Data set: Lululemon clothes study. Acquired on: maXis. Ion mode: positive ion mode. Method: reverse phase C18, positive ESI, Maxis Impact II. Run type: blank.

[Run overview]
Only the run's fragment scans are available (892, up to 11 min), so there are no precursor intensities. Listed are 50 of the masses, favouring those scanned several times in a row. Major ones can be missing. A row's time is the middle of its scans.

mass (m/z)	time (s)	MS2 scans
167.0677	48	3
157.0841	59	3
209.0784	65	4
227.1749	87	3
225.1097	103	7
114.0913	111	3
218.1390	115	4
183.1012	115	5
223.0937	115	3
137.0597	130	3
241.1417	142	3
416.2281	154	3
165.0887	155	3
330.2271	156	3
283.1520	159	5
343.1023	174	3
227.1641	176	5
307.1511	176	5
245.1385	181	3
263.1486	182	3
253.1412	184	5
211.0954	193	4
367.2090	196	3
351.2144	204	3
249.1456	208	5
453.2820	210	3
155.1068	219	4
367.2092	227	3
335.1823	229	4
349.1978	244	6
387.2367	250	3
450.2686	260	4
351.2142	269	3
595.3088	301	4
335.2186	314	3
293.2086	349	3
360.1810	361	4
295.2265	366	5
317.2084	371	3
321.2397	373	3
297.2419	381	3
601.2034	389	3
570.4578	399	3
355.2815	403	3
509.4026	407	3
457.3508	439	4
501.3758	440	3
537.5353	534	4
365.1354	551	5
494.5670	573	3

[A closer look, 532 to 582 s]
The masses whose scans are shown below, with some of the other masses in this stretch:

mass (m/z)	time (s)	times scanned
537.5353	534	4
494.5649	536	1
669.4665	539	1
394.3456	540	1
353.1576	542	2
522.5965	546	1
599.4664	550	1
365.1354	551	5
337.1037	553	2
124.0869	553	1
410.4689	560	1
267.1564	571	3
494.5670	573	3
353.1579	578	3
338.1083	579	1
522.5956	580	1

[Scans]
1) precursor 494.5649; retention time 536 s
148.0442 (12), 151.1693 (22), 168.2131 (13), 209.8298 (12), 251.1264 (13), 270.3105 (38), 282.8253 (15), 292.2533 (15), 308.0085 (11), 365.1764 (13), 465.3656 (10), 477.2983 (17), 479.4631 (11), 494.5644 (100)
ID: Ion formula probably C34H72N+. A better scan would help confirm this. Much of the strong signal is not assigned to this ion.

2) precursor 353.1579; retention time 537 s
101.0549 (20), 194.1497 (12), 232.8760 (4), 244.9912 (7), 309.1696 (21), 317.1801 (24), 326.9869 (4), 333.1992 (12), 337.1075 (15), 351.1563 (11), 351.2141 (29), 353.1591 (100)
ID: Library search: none. No confident formula. Losses from the precursor: HCl to 317.1801, CO2 to 309.1696.

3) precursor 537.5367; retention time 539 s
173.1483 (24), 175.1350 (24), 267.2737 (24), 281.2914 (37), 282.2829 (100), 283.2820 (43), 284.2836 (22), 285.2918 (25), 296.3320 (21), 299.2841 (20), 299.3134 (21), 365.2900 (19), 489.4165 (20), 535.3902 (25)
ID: Ion formula probably C34H69N2O2+. A better scan would help confirm this. Much of the strong signal is not assigned to this ion.

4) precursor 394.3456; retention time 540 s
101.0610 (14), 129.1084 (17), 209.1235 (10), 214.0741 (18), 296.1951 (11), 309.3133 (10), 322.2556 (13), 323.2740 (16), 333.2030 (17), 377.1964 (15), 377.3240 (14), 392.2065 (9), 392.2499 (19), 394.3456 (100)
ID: Ion formula probably C28H44N+. A better scan would help confirm this.

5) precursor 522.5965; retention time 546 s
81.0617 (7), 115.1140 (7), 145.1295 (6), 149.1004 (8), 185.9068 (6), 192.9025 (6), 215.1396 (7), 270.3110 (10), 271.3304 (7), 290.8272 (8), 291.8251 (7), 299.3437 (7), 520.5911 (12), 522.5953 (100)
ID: Ion formula probably C36H76N+.

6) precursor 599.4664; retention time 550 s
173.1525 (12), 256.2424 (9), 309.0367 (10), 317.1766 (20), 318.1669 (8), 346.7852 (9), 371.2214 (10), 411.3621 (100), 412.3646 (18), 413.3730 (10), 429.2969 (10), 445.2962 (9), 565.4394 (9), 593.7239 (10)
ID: Ion formula probably C38H63O5+. A better scan would help confirm this. Confidence 0.72.
Fragment ions: m/z 445.2962 C27H41O5+ | m/z 429.2969 C27H41O4+ | m/z 411.3621 C29H47O+ | m/z 371.2214 C23H31O4+ | m/z 317.1766 C19H25O4+ | m/z 173.1525 C10H21O2+
Structure candidates for C38H62O5 [M+H]+, most likely first: CCC(CCC(C)C1CCC2C3C(=O)C=C4CC(OC(=O)CCCCCCCC(=O)O)CCC4(C)C3CCC12C)C(C)C (in silico) 0.10 | something else 0.90

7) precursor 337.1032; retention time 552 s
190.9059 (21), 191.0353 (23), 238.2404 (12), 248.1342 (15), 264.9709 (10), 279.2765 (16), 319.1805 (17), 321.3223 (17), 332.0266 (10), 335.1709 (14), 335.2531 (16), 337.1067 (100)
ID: Ion formula probably C18H18NaO5+. Another ion of the same compound would help confirm this.

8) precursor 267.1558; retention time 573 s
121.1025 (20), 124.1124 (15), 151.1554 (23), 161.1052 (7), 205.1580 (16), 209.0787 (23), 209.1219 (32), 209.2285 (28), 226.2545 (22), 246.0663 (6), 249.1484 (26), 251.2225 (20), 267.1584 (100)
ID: Ion formula probably C15H23O4+. A better scan would help confirm this.

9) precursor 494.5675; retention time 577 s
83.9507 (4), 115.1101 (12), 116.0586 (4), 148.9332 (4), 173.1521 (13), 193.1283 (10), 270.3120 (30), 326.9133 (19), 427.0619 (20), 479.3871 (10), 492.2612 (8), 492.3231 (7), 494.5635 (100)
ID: Ion formula probably C34H72N+. A better scan would help confirm this.

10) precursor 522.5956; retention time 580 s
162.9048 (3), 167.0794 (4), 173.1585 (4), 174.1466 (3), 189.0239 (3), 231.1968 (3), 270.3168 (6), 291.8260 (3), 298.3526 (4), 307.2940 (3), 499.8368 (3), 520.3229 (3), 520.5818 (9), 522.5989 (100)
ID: Ion formula probably C36H76N+.

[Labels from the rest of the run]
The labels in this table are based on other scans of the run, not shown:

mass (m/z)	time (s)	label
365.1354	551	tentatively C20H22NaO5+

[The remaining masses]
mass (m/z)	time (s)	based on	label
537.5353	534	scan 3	tentatively C34H69N2O2+ (the spectrum may be mixed)
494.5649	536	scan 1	tentatively C34H72N+ (the spectrum may be mixed)
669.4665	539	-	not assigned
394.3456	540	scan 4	tentatively C28H44N+
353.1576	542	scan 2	not assigned
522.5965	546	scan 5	tentatively C36H76N+
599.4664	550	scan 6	tentatively C38H63O5+
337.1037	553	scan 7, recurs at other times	tentatively C18H18NaO5+ (perhaps background, or a peak's tail)
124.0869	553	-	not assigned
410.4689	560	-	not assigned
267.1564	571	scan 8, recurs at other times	tentatively C15H23O4+ (perhaps background, or a peak's tail)
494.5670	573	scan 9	tentatively C34H72N+
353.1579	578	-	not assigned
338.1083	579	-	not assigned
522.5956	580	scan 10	tentatively C36H76N+